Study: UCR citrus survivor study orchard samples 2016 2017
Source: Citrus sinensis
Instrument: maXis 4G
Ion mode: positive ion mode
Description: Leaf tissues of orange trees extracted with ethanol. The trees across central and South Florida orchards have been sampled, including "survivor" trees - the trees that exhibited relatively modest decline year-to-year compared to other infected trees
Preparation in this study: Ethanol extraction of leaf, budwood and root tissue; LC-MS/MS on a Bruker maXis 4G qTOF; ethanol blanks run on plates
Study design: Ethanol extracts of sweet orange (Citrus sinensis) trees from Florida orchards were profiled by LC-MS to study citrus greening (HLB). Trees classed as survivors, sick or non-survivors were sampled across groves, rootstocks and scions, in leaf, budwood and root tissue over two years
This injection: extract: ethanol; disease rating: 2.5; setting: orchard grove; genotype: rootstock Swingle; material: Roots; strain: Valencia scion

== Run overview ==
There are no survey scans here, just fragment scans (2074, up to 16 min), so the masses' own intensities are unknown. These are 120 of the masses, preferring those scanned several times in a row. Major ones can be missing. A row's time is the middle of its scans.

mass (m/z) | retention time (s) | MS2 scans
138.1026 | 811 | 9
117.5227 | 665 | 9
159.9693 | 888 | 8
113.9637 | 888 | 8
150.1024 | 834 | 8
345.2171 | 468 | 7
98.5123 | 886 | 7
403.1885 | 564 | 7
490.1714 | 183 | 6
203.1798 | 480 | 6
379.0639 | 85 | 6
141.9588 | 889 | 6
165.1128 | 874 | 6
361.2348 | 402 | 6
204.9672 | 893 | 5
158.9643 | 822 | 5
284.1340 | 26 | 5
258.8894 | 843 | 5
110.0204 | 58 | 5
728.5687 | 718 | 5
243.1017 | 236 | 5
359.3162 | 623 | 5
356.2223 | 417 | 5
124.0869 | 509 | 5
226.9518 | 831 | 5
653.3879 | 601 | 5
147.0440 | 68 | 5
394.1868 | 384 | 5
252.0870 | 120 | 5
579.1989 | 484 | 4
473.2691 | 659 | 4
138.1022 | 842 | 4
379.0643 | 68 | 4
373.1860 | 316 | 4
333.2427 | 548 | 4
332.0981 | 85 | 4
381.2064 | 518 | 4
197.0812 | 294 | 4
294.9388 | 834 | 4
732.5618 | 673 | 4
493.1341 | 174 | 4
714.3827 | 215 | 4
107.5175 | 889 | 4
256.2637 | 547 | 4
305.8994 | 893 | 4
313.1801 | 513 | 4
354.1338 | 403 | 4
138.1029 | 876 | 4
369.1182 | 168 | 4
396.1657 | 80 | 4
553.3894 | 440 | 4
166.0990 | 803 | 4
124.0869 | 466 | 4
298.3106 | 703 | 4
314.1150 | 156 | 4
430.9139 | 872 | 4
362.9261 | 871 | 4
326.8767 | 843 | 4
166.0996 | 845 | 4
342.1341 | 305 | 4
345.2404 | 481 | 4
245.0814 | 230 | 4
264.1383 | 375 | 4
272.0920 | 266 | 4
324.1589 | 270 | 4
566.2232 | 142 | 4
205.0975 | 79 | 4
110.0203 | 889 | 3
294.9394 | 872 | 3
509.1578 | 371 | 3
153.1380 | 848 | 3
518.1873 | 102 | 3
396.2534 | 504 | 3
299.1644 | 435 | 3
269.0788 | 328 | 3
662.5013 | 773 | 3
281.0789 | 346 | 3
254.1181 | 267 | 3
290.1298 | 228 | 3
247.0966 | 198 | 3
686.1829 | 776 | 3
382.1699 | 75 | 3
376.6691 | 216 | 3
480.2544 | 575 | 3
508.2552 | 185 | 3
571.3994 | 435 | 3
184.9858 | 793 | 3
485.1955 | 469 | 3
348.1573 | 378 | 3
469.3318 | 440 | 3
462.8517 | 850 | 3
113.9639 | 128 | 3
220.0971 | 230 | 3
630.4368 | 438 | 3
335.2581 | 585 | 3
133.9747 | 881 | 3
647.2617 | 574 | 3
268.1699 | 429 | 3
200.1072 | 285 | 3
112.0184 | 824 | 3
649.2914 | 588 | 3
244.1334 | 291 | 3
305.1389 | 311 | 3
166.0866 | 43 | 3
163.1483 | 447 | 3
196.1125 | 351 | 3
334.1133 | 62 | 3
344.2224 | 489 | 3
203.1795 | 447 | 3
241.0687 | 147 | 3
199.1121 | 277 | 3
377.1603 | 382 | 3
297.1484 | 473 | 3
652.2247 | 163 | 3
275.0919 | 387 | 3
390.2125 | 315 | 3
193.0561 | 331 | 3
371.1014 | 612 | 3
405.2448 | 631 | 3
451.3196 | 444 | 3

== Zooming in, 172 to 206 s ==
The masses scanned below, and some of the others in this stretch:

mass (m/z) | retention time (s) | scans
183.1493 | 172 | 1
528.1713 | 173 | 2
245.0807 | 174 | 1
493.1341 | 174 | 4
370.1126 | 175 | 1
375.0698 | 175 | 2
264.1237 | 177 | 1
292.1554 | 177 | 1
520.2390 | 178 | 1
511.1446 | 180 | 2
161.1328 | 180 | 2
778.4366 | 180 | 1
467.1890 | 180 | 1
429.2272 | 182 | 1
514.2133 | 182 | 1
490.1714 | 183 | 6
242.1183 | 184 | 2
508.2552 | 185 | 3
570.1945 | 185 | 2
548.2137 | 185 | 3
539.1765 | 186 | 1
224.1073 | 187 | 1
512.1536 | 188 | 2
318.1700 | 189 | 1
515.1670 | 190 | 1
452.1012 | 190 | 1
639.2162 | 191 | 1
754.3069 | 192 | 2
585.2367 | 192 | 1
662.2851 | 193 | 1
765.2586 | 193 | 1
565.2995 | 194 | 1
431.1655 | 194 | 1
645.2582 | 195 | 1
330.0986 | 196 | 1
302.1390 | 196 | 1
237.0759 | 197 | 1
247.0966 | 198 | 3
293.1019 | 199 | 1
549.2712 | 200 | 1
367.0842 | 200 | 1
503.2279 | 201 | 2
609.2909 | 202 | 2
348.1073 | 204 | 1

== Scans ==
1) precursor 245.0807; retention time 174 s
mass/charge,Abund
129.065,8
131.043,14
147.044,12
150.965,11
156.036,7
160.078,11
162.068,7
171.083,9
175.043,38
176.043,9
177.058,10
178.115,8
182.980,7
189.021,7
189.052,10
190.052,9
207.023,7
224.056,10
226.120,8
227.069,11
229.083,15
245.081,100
Best ion formula, uncertain: C14H13O4+.

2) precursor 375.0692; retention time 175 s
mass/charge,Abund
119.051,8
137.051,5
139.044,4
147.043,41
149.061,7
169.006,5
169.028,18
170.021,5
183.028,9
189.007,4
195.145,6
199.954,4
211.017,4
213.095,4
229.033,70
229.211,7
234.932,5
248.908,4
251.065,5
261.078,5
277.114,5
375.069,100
Best ion formula, uncertain: C16H16NaO9+. This scan alone may not settle the call.
Structure candidates for C16H16O9 [M+Na]+, most likely first: COC(=O)CC(C(=O)O)C(OC(=O)C=Cc1ccc(O)cc1)C(=O)O, p=0.11 | other, p=0.89
Fragment ions: m/z 375.069 precursor | m/z 261.078 C14H13O5+ | m/z 149.061 C9H9O2+

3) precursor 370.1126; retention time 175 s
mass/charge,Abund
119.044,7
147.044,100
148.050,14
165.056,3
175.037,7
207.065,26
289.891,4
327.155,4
C16H20NO9+; most likely C16H16O9 as [M+NH4]+. No structure assigned.
Structure candidates for C16H16O9 [M+NH4]+, most likely first: COC(=O)CC(C(=O)O)C(OC(=O)C=Cc1ccc(O)cc1)C(=O)O, p=0.13 | COC(=O)C(CC(=O)O)C(OC(=O)C=Cc1ccc(O)cc1)C(=O)O (in silico), p=0.05 | other, p=0.82
Fragment ions: m/z 207.065 C11H11O4+ | m/z 147.044 C9H7O2+

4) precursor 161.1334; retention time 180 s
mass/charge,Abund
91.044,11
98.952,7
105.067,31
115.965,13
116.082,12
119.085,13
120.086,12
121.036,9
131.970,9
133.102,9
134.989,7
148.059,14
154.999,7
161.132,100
The ion is C12H17+. This scan alone may not settle the call.

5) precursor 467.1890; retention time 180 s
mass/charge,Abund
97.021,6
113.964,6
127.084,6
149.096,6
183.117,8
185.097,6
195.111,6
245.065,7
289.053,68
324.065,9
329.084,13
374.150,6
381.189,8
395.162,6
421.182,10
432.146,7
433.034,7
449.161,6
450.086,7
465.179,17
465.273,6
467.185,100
Precursor loses CH2O2 to 421.182, C3H2O3 to 381.189.

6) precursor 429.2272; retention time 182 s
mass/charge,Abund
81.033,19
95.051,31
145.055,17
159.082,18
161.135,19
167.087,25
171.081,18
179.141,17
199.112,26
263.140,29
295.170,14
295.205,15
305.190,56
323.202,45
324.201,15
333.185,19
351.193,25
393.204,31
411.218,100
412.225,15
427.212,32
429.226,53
Best ion formula, uncertain: C25H33O6+.
Fragment ions: m/z 429.226 precursor | m/z 411.218 C25H31O5+ loss of H2O | m/z 393.204 C25H29O4+ loss of 2 H2O | m/z 333.185 C23H25O2+ | m/z 323.202 C22H27O2+ | m/z 305.190 C22H25O+ | m/z 295.205 C21H27O+ | m/z 295.170 C20H23O2+ | m/z 199.112 C14H15O+ | m/z 171.081 C12H11O+ | m/z 167.087 C13H11+ | m/z 81.033 C5H5O+

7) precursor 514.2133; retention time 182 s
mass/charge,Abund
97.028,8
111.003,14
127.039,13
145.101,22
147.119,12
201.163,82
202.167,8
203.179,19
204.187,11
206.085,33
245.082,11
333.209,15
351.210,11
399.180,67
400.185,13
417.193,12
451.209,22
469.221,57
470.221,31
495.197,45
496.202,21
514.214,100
Best ion formula, uncertain: C26H34NaO9+. What was isolated is the M+1 isotope of that ion.

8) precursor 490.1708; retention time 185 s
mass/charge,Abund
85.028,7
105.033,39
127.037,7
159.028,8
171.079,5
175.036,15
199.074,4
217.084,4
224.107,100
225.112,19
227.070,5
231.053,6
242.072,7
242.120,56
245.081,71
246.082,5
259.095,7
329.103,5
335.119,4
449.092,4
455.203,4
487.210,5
C24H28NO10+; most likely C24H27NO10 as [M+H]+. No structure assigned.
Structure candidates for C24H27NO10 [M+H]+, most likely first: O=C(O)CC(=O)OCC1OC(OC(CNC(=O)c2ccccc2)c2ccccc2)C(O)C(O)C1O (in silico), p=0.22 | other, p=0.78
Fragment ions: m/z 329.103 C18H17O6+ | m/z 259.095 C15H15O4+ | m/z 245.081 C14H13O4+ | m/z 242.120 C15H16NO2+ | m/z 227.070 C14H11O3+ | m/z 224.107 C15H14NO+ | m/z 199.074 C13H11O2+ | m/z 105.033 C7H5O+ | m/z 85.028 C4H5O2+

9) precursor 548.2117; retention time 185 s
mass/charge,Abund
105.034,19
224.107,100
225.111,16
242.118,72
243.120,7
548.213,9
Best ion formula, uncertain: C27H34NO11+. This scan alone may not settle the call.
Structure candidates for C27H33NO11 [M+H]+, most likely first: C=Cc1ccc(C=Nc2ccc(OC3OC(CO)C(OC4OC(CO)C(O)C(O)C4O)C(O)C3O)cc2)cc1, p=0.12 | other, p=0.88
Fragment ions: m/z 548.213 precursor | m/z 242.118 C15H16NO2+ | m/z 224.107 C15H14NO+ | m/z 105.034 C7H5O+

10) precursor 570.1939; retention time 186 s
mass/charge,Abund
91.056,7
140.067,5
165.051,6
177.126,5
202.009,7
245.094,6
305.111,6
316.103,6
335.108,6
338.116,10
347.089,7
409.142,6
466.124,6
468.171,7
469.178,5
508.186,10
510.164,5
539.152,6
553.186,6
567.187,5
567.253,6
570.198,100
C27H33NNaO11+; most likely C27H33NO11 as [M+Na]+. No structure assigned. This scan alone may not settle the call.
Fragment ions: m/z 570.198 precursor | m/z 539.152 C26H28NaO11+ loss of CH5N | m/z 508.186 C24H30NO11+ loss of C3H3Na | m/z 347.089 C19H16NaO5+ | m/z 245.094 C16H14NaO+ | m/z 177.126 C10H18NaO+

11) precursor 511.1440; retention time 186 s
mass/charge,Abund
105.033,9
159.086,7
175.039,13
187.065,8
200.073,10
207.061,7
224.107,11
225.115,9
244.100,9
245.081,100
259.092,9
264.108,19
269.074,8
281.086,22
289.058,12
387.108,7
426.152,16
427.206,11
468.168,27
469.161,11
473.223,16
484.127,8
C23H27O13+; most likely C23H26O13 as [M+H]+. No structure assigned. Class: Coumarins and derivatives. This scan alone may not settle the call.
Structure candidates for C23H26O13 [M+H]+, most likely first: CC1(C)Oc2ccc3ccc(=O)oc3c2C(O)C1OC1OC(COC(=O)CC(=O)O)C(O)C(O)C1O (in silico), p=0.12 | other, p=0.88
Fragment ions: m/z 387.108 C20H19O8+ | m/z 289.058 C11H13O9+ | m/z 281.086 C10H17O9+ | m/z 245.081 C14H13O4+ | m/z 175.039 C10H7O3+ | m/z 105.033 C7H5O+

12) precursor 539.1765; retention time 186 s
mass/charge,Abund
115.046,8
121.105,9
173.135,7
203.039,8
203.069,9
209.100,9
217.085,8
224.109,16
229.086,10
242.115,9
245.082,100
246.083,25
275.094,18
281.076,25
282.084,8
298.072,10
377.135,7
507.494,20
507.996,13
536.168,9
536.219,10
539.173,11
Best ion formula, uncertain: C25H31O13+.
Fragment ions: m/z 539.173 precursor | m/z 275.094 C15H15O5+ | m/z 245.082 C14H13O4+ | m/z 229.086 C14H13O3+ | m/z 217.085 C13H13O3+ | m/z 203.069 C12H11O3+

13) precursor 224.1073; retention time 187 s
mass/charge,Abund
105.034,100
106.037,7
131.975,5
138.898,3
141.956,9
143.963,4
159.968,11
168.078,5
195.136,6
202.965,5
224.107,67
The ion is C15H14NO+. This scan alone may not settle the call.
Fragment ions: m/z 224.107 precursor | m/z 105.034 C7H5O+

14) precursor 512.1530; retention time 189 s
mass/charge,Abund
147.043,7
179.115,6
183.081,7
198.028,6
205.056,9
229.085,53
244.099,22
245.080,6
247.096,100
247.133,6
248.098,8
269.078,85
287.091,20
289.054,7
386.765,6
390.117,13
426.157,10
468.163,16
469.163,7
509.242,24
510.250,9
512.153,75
C24H27NNaO10+; most likely C24H27NO10 as [M+Na]+. No structure assigned. This scan alone may not settle the call.
Fragment ions: m/z 512.153 precursor | m/z 468.163 C23H27NNaO8+ loss of CO2 | m/z 426.157 C23H24NO7+ loss of CH3NaO3 | m/z 269.078 C14H14NaO4+ | m/z 244.099 C14H14NO3+ | m/z 183.081 C13H11O+

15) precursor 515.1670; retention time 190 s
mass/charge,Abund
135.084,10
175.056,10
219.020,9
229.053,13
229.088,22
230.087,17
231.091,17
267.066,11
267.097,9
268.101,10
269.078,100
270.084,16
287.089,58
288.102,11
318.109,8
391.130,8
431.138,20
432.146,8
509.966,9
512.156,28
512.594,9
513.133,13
Best ion formula, uncertain: C28H28NaO8+.
Fragment ions: m/z 287.089 C14H16NaO5+ | m/z 269.078 C14H14NaO4+ | m/z 267.066 C16H11O4+ | m/z 229.088 C14H13O3+

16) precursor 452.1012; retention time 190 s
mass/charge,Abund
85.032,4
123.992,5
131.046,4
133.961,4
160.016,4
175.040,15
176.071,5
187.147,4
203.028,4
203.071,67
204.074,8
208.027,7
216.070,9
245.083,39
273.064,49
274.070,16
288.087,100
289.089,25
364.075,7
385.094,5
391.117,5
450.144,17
No annotation.

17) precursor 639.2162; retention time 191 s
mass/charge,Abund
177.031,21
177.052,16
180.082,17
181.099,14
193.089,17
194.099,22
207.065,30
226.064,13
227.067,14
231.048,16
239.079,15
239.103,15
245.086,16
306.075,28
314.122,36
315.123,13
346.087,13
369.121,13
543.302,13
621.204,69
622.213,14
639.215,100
Precursor loses H2O to 621.204. Formula candidates: C36H35N2O7S+, score 0.25.

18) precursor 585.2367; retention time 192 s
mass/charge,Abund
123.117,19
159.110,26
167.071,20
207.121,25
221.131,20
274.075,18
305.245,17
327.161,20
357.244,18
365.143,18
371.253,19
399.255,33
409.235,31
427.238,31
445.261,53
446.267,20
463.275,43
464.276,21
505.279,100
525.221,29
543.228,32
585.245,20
Precursor loses C2H2O to 543.228.

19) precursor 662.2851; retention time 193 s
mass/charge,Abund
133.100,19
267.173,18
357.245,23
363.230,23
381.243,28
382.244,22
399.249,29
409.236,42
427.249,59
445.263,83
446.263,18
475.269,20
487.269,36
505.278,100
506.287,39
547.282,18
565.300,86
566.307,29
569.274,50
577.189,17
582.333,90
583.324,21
Best ion formula, uncertain: C30H48NO13S+.
Fragment ions: m/z 569.274 C29H45O9S+ loss of CH3NO4 | m/z 565.300 C30H45O10+ loss of H3NO3S | m/z 505.278 C28H41O8+ | m/z 475.269 C27H39O7+ | m/z 446.263 C18H40NO11+ | m/z 363.230 C25H31O2+ | m/z 267.173 C19H23O+ | m/z 133.100 C10H13+

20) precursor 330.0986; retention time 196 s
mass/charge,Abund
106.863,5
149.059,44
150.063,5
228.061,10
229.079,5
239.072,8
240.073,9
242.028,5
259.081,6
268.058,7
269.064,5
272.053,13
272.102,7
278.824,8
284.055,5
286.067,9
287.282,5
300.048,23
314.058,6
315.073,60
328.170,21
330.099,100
Best ion formula, uncertain: C17H16NO6+. This scan alone may not settle the call.
Fragment ions: m/z 330.099 precursor | m/z 300.048 C15H10NO6+ loss of C2H6 | m/z 284.055 C15H10NO5+ loss of C2H6O | m/z 239.072 C15H11O3+ loss of C2H5NO3 | m/z 149.059 C9H9O2+

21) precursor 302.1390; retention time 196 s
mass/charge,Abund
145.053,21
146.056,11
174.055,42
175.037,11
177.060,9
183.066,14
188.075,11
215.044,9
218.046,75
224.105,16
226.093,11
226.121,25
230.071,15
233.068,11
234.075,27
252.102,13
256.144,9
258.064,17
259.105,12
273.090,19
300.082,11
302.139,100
Best ion formula, uncertain: C17H20NO4+.
Fragment ions: m/z 302.139 precursor | m/z 252.102 C16H14NO2+ | m/z 234.075 C12H12NO4+ loss of C5H8 | m/z 218.046 C11H8NO4+ loss of C6H12 | m/z 183.066 C9H11O4+ | m/z 174.055 C10H8NO2+

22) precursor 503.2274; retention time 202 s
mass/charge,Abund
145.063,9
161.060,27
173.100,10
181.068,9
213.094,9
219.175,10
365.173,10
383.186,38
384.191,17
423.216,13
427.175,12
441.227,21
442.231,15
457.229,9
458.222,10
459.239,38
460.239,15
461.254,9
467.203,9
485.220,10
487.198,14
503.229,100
Best ion formula, uncertain: C27H35O9+.
Structure candidates for C27H34O9 [M+H]+, most likely first: Cyclocalamin, COC(=O)CC1OC(C)(C)C2C(=O)C(O)C3(C)C(CCC4(C)C(c5ccoc5)OC(=O)C5OC543)C12C, p=0.10 | Isocyclocalamin, COC(=O)CC1OC(C)(C)C2C(O)C(=O)C3(C)C(CCC4(C)C(c5ccoc5)OC(=O)C5OC543)C12C, p=0.08 | other, p=0.82
Fragment ions: m/z 503.229 precursor | m/z 487.198 C26H31O9+ loss of CH4 | m/z 485.220 C27H33O8+ loss of H2O | m/z 467.203 C27H31O7+ loss of 2 H2O | m/z 459.239 C26H35O7+ loss of CO2 | m/z 441.227 C26H33O6+ loss of CH2O3 | m/z 427.175 C24H27O7+ loss of C3H8O2 | m/z 423.216 C26H31O5+ loss of CH4O4 | m/z 383.186 C23H27O5+ | m/z 365.173 C23H25O4+ | m/z 219.175 C15H23O+ | m/z 161.060 C10H9O2+

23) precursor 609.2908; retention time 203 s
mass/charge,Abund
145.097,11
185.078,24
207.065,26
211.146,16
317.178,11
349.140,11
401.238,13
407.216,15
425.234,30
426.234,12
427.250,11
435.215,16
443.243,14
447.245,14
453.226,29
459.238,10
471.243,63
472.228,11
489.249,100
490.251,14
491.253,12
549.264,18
Best ion formula, uncertain: C31H45O12+. This scan alone may not settle the call.
Fragment ions: m/z 489.249 C27H37O8+ | m/z 471.243 C20H39O12+ | m/z 459.238 C26H35O7+ | m/z 443.243 C26H35O6+ | m/z 427.250 C26H35O5+ | m/z 425.234 C26H33O5+ | m/z 401.238 C17H37O10+ | m/z 207.065 C11H11O4+

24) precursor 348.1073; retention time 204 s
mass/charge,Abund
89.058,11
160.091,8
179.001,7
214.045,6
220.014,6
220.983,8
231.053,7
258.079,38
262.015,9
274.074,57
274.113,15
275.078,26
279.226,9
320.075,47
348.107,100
Best ion formula, uncertain: C17H18NO7+. This ion alone may not settle the call.
Fragment ions: m/z 348.107 precursor | m/z 320.075 C15H14NO7+ loss of C2H4 | m/z 274.074 C14H12NO5+ loss of C3H6O2

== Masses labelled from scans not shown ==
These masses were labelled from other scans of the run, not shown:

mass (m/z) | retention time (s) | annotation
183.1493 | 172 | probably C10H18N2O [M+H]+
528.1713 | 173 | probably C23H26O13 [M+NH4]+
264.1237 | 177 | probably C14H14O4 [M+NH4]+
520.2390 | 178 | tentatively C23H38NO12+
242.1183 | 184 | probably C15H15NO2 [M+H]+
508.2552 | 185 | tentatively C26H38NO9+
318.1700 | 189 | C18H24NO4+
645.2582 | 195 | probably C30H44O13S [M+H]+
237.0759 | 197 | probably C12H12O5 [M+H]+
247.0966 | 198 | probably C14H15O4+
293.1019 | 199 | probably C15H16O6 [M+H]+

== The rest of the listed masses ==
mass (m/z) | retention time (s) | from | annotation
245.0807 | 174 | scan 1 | tentatively C14H13O4+
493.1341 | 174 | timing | probably [M+H-H2O]+ of the molecule that gives 528.1713 (C23H26O13)
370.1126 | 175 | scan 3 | probably C16H16O9 [M+NH4]+
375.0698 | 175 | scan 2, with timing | probably [M+Na]+ of the molecule that gives 370.1126 (C16H16O9)
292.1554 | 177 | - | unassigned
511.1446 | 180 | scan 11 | probably C23H26O13 [M+H]+
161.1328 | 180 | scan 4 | probably C12H17+
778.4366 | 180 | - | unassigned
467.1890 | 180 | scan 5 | unassigned
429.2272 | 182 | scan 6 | tentatively C25H33O6+
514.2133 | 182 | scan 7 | perhaps an isotope peak of C26H34NaO9+
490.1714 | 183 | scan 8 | probably C24H27NO10 [M+H]+
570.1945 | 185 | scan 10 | probably C27H33NO11 [M+Na]+
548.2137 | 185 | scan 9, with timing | probably [M+H]+ of the molecule that gives 570.1945 (C27H33NO11)
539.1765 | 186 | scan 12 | tentatively C25H31O13+
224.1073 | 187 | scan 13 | probably C15H14NO+
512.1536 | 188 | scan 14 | probably C24H27NO10 [M+Na]+
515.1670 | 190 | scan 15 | tentatively C28H28NaO8+
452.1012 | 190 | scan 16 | unassigned
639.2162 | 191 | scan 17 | unassigned
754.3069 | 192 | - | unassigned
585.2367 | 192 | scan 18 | unassigned
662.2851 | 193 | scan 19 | tentatively C30H48NO13S+
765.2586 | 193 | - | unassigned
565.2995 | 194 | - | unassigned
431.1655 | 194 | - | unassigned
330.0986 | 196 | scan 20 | tentatively C17H16NO6+
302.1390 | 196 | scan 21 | tentatively C17H20NO4+
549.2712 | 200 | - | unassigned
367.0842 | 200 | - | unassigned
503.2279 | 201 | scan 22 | tentatively C27H35O9+
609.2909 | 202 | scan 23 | tentatively C31H45O12+
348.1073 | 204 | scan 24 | tentatively C17H18NO7+

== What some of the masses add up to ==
- At 173 s, 2 masses probably come from one molecule, C23H26O13: 528.1713 [M+NH4]+ and 493.1341 [M+H-H2O]+.
- At 175 s, 2 masses probably come from one molecule, C16H16O9: 370.1126 [M+NH4]+ and 375.0698 [M+Na]+.
- At 185 s, 2 masses probably come from one molecule, C27H33NO11: 570.1945 [M+Na]+ and 548.2137 [M+H]+.